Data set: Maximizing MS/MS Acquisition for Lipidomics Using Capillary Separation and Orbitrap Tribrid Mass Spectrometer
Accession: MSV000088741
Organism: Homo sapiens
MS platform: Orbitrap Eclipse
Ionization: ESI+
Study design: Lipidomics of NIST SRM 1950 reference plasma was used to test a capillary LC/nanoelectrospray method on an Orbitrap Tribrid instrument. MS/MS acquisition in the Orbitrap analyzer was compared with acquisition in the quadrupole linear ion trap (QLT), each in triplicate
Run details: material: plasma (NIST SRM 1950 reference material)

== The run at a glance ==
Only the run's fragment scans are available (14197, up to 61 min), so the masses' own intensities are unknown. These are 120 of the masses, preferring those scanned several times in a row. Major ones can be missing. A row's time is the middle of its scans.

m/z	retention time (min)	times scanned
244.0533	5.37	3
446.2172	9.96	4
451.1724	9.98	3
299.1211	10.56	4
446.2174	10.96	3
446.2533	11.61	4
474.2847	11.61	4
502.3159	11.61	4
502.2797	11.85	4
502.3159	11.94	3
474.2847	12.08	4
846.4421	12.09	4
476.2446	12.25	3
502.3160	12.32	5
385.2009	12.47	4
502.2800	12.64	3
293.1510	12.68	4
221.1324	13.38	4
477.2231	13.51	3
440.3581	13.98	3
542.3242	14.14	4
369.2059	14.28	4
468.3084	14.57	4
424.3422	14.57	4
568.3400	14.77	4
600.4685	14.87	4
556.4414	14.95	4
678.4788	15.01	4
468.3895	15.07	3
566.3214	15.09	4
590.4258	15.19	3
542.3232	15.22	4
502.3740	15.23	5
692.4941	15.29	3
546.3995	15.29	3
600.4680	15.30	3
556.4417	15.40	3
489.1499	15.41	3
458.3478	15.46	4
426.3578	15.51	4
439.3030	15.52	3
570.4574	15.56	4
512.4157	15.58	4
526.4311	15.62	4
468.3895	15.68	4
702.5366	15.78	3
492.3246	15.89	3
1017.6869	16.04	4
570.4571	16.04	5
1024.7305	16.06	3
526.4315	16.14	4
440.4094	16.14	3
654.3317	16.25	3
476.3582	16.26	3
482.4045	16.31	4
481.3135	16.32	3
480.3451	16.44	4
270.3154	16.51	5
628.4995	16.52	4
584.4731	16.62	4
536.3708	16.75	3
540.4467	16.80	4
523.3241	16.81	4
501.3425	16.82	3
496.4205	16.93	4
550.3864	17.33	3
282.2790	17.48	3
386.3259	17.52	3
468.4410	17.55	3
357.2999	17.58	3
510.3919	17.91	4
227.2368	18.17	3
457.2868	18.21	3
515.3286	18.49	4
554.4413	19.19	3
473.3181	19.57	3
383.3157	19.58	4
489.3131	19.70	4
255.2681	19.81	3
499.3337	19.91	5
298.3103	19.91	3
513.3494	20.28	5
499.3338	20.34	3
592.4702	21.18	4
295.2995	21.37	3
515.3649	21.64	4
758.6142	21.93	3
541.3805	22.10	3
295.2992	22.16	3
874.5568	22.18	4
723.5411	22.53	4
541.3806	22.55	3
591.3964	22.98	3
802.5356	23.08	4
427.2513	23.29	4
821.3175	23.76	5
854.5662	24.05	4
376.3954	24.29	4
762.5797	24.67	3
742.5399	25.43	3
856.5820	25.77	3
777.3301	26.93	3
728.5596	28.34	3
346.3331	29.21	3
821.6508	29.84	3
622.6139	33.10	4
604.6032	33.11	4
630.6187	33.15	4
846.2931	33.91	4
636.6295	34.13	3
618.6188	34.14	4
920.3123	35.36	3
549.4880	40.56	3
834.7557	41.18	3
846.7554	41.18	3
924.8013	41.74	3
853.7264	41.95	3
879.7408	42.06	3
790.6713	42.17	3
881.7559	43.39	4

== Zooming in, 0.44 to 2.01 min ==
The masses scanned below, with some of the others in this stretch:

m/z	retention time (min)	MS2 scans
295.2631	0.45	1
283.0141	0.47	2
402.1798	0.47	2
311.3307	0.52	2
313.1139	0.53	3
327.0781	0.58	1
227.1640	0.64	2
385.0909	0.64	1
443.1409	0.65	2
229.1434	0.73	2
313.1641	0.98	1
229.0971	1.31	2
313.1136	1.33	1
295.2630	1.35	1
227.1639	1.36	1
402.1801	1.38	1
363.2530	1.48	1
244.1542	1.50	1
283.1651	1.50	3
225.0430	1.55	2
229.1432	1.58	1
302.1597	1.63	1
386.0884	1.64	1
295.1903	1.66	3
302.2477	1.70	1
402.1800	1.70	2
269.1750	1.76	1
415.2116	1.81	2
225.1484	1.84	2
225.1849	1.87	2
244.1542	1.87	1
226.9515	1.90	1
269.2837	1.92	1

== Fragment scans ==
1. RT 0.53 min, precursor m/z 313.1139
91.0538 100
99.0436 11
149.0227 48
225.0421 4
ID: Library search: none. No formula scored well. Fragments with one fitting formula: 99.0436 C5H7O2+, 91.0538 C7H7+. Commonly read as 91.0538 (benzyl or tropylium), though other structures fit.

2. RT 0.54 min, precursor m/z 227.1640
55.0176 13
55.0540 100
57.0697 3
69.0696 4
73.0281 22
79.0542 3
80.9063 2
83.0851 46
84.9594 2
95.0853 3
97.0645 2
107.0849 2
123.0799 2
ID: Ion C13H23O3+, likely [M+H]+ of C13H22O3; structure open.
Annotated peaks:
- 83.0851: C6H11+
- 73.0281: C3H5O2+
- 55.0540: C4H7+
- 55.0176: C3H3O+

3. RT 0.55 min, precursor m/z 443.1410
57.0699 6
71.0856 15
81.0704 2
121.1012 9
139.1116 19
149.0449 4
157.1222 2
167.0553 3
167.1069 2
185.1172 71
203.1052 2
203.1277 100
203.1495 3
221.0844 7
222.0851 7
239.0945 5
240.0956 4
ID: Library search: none. No formula scored well. Fragments with one fitting formula: 139.1116 C9H15O+, 121.1012 C9H13+, 71.0856 C5H11+, 57.0699 C4H9+.

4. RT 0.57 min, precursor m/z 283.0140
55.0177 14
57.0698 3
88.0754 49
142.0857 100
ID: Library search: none. Ranked ion formulas (unconfirmed): C7H15Cl2N2NaO2P+ 0.08. Fragments with one fitting formula: 55.0177 C3H3O+.

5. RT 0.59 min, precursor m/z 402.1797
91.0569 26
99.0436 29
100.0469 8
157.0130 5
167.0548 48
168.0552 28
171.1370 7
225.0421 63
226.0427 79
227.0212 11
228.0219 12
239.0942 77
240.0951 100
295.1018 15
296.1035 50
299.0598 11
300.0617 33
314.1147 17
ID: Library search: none. No formula scored well. Fragments with one fitting formula: 168.0552 C10H6N3+, 99.0436 C5H7O2+.

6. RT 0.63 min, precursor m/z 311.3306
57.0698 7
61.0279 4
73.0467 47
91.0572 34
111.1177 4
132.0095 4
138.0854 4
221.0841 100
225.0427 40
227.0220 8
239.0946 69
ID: Likely siloxane background ion.

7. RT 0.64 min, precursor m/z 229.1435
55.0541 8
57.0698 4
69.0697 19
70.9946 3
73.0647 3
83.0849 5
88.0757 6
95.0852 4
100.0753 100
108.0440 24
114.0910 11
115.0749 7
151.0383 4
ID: Ion formula probably C12H21O4+. This ion alone may not settle the call. Much of the strong signal is not assigned to this ion.

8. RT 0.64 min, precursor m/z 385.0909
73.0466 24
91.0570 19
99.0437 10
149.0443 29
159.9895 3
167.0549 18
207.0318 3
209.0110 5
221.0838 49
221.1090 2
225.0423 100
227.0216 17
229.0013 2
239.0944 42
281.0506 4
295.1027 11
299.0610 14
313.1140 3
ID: Likely siloxane background ion.

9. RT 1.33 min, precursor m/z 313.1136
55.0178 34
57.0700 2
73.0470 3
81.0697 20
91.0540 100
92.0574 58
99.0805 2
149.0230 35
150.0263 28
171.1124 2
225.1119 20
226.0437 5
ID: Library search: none. No formula scored well. Fragments with one fitting formula: 91.0540 C7H7+, 81.0697 C6H9+, 55.0178 C3H3O+. Commonly read as 91.0540 (benzyl or tropylium), though other structures fit.

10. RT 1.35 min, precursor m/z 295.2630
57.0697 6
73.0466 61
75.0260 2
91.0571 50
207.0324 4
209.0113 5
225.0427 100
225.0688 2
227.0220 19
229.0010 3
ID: Likely siloxane background ion.

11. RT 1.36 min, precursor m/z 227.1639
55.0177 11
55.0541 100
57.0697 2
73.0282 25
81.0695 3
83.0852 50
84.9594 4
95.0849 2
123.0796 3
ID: Ion C13H23O3+, likely [M+H]+ of C13H22O3; structure open.
Annotated peaks:
- 83.0852: C6H11+
- 73.0282: C3H5O2+
- 55.0541: C4H7+
- 55.0177: C3H3O+

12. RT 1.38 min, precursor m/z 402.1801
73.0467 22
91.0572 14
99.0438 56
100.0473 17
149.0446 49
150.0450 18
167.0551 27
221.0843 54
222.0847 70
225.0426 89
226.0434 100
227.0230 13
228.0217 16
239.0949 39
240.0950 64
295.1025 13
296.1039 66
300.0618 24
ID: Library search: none. No formula scored well. Fragments with one fitting formula: 99.0438 C5H7O2+.

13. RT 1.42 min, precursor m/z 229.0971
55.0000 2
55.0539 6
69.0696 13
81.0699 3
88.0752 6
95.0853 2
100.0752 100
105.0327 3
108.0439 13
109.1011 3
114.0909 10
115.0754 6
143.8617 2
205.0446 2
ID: Precursor ion composition C13H13N2O2+; no structure assigned.
Annotated peaks:
- 108.0439: C6H6NO+
- 69.0696: C5H9+
- 55.0539: C4H7+

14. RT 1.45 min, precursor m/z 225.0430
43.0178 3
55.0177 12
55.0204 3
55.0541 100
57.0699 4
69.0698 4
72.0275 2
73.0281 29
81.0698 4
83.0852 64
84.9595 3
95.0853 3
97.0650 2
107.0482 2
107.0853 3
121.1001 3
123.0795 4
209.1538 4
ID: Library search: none. Ranked ion formulas (unconfirmed): C7H13O6S+ 0.74. The first would be C7H12O6S as [M+H]+. Assuming C7H13O6S+: assigned ions: 83.0852 C6H11+, 73.0281 C3H5O2+, 57.0699 C4H9+, 55.0541 C4H7+, 55.0177 C3H3O+.

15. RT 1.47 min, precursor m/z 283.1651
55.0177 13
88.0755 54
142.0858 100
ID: Ion formula probably C14H23N2O4+.
Annotated peaks:
- 142.0858: C7H12NO2+
- 88.0755: C4H10NO+
- 55.0177: C3H3O+

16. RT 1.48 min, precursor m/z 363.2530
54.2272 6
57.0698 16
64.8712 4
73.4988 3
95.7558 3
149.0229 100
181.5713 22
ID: Composition C22H35O4+; not identified further. Class: Benzene and substituted derivatives.
Structure candidates for C22H34O4 [M+H]+, most likely first:
- Diisoheptyl phthalate, CC(C)CCCCOC(=O)c1ccccc1C(=O)OCCCCC(C)C, p=0.12
- Diheptyl phthalate, CCCCCCCOC(=O)c1ccccc1C(=O)OCCCCCCC, p=0.11
- not listed, p=0.77
Annotated peaks:
- 149.0229: C8H5O3+
- 57.0698: C4H9+

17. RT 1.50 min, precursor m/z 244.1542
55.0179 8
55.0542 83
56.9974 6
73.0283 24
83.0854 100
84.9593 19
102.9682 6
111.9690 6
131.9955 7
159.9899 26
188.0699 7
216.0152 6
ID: [M+NH4]+ of C12H18O4; a weak lead is 1,6-Bis(acryloyloxy)hexane, C=CC(=O)OCCCCCCOC(=O)C=C or something close to it.
Structure candidates for C12H18O4 [M+NH4]+, most likely first:
- 1,6-Bis(acryloyloxy)hexane, C=CC(=O)OCCCCCCOC(=O)C=C, p=0.34
- (3-methyl-5-prop-2-enoyloxypentyl) prop-2-enoate, C=CC(=O)OCCC(C)CCOC(=O)C=C, p=0.04
- 5-prop-2-enoyloxyhexyl prop-2-enoate, C=CC(=O)OCCCCC(C)OC(=O)C=C, p=0.04
- not listed, p=0.58
Annotated peaks:
- 83.0854: C6H11+
- 73.0283: C3H5O2+
- 56.9974: C2HO2+
- 55.0542: C4H7+
- 55.0179: C3H3O+

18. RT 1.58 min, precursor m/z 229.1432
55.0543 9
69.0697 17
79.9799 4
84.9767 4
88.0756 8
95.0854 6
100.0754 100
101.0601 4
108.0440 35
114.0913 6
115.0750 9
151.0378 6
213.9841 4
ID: Ion formula probably C12H21O4+. This ion alone may not settle the call. Much of the strong signal is not assigned to this ion.

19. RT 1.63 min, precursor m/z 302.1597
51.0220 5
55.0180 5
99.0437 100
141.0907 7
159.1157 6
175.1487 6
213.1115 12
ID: Ion C14H24NO6+, likely [M+NH4]+ of C14H20O6; structure open.
Annotated peaks:
- 213.1115: C11H17O4+
- 159.1157: C12H15+
- 141.0907: C8H13O2+
- 99.0437: C5H7O2+
- 55.0180: C3H3O+
- 51.0220: C4H3+

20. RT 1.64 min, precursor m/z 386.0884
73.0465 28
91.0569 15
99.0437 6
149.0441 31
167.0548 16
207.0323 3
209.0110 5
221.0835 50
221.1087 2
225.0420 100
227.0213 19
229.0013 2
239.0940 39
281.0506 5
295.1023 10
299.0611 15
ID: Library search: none. No formula scored well. Fragments with one fitting formula: 149.0441 C5H9O5+, 99.0437 C5H7O2+.

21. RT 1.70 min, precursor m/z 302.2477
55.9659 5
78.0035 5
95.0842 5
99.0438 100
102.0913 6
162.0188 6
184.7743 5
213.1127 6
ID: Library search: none. No formula scored well. Fragments with one fitting formula: 102.0913 C5H12NO+, 99.0438 C5H7O2+.

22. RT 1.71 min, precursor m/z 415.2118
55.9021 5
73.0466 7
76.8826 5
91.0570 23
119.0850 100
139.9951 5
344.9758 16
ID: Ion formula probably C24H31O6+.
Annotated peaks:
- 119.0850: C9H11+

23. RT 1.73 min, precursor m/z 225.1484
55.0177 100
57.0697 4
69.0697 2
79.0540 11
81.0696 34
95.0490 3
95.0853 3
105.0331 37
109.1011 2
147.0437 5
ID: Composition C13H21O3+; not identified further.
Annotated peaks:
- 105.0331: C7H5O+
- 81.0696: C6H9+
- 79.0540: C6H7+
- 55.0177: C3H3O+

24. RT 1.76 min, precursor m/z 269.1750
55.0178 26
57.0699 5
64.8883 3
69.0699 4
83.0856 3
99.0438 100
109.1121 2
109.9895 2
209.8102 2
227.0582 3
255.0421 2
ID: Composition C15H25O4+; not identified further.
Annotated peaks:
- 99.0438: C5H7O2+
- 57.0699: C4H9+
- 55.0178: C3H3O+

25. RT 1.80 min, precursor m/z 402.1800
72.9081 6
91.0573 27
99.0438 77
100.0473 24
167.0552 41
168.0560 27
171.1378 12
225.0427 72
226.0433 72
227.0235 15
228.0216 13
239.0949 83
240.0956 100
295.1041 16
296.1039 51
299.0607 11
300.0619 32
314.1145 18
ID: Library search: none. No formula scored well. Fragments with one fitting formula: 171.1378 C10H19O2+, 99.0438 C5H7O2+.

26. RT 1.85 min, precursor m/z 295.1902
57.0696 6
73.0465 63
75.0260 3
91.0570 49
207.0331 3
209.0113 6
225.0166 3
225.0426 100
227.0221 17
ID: Likely siloxane background ion.

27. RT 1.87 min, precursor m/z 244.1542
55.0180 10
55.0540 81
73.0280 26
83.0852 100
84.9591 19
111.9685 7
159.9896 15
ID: [M+NH4]+ of C12H18O4; a weak lead is 1,6-Bis(acryloyloxy)hexane, C=CC(=O)OCCCCCCOC(=O)C=C or something close to it.
Structure candidates for C12H18O4 [M+NH4]+, most likely first:
- 1,6-Bis(acryloyloxy)hexane, C=CC(=O)OCCCCCCOC(=O)C=C, p=0.34
- (3-methyl-5-prop-2-enoyloxypentyl) prop-2-enoate, C=CC(=O)OCCC(C)CCOC(=O)C=C, p=0.04
- 5-prop-2-enoyloxyhexyl prop-2-enoate, C=CC(=O)OCCCCC(C)OC(=O)C=C, p=0.04
- not listed, p=0.58
Annotated peaks:
- 83.0852: C6H11+
- 73.0280: C3H5O2+
- 55.0540: C4H7+
- 55.0180: C3H3O+

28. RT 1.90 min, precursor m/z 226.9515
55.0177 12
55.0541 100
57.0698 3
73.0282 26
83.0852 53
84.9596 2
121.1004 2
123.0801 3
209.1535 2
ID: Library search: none. No formula scored well.

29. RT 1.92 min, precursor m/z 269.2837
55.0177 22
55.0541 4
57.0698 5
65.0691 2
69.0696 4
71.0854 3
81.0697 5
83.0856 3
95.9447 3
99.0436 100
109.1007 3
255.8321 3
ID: Ion formula probably C18H37O+. Much of the strong signal is not assigned to this ion.

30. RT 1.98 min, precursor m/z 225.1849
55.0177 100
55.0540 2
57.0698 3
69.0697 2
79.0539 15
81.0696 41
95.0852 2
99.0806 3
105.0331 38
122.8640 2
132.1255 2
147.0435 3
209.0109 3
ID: Composition C14H25O2+; not identified further.
Annotated peaks:
- 81.0696: C6H9+
- 79.0539: C6H7+
- 55.0177: C3H3O+

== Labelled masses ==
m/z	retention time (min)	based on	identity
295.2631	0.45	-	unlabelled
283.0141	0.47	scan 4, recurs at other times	unlabelled (perhaps background, or a peak's tail)
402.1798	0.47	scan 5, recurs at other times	unlabelled (perhaps background, or a peak's tail)
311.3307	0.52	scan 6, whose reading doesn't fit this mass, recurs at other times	unlabelled (perhaps background, or a peak's tail)
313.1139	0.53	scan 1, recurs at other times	unlabelled (perhaps background, or a peak's tail)
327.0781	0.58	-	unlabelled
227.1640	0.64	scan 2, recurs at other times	probably C13H22O3 [M+H]+ (perhaps background, or a peak's tail)
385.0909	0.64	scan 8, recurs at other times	probably a siloxane background ion (perhaps background, or a peak's tail)
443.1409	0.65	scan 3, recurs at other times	unlabelled (perhaps background, or a peak's tail)
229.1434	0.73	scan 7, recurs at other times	tentatively C12H21O4+ (the spectrum may be mixed) (perhaps background, or a peak's tail)
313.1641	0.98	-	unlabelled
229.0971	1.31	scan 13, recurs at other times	C13H13N2O2+ (perhaps background, or a peak's tail)
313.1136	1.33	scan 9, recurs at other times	unlabelled (perhaps background, or a peak's tail)
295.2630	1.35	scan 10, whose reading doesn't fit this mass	unlabelled
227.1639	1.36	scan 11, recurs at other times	probably C13H22O3 [M+H]+ (perhaps background, or a peak's tail)
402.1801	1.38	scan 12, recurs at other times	unlabelled (perhaps background, or a peak's tail)
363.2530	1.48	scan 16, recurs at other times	C22H35O4+ (perhaps background, or a peak's tail)
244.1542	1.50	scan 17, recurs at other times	tentatively 1,6-Bis(acryloyloxy)hexane or an isomer, C12H18O4 [M+NH4]+, usually a lab contaminant (perhaps background, or a peak's tail)
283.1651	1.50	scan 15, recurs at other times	tentatively C14H23N2O4+ (perhaps background, or a peak's tail)
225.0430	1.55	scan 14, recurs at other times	unlabelled (perhaps background, or a peak's tail)
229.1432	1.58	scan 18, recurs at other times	tentatively C12H21O4+ (the spectrum may be mixed) (perhaps background, or a peak's tail)
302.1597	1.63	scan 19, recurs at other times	probably C14H20O6 [M+NH4]+ (perhaps background, or a peak's tail)
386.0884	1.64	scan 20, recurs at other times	unlabelled (perhaps background, or a peak's tail)
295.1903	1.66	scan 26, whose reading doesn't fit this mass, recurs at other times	unlabelled (perhaps background, or a peak's tail)
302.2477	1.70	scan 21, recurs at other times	unlabelled (perhaps background, or a peak's tail)
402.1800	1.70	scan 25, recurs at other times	unlabelled (perhaps background, or a peak's tail)
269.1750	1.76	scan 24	C15H25O4+
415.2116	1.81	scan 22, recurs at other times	tentatively C24H31O6+ (perhaps background, or a peak's tail)
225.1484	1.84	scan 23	C13H21O3+
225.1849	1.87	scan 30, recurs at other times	C14H25O2+ (perhaps background, or a peak's tail)
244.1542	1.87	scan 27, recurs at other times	tentatively 1,6-Bis(acryloyloxy)hexane or an isomer, C12H18O4 [M+NH4]+, usually a lab contaminant (perhaps background, or a peak's tail)
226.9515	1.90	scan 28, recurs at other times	unlabelled (perhaps background, or a peak's tail)
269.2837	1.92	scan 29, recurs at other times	tentatively C18H37O+ (the spectrum may be mixed) (perhaps background, or a peak's tail)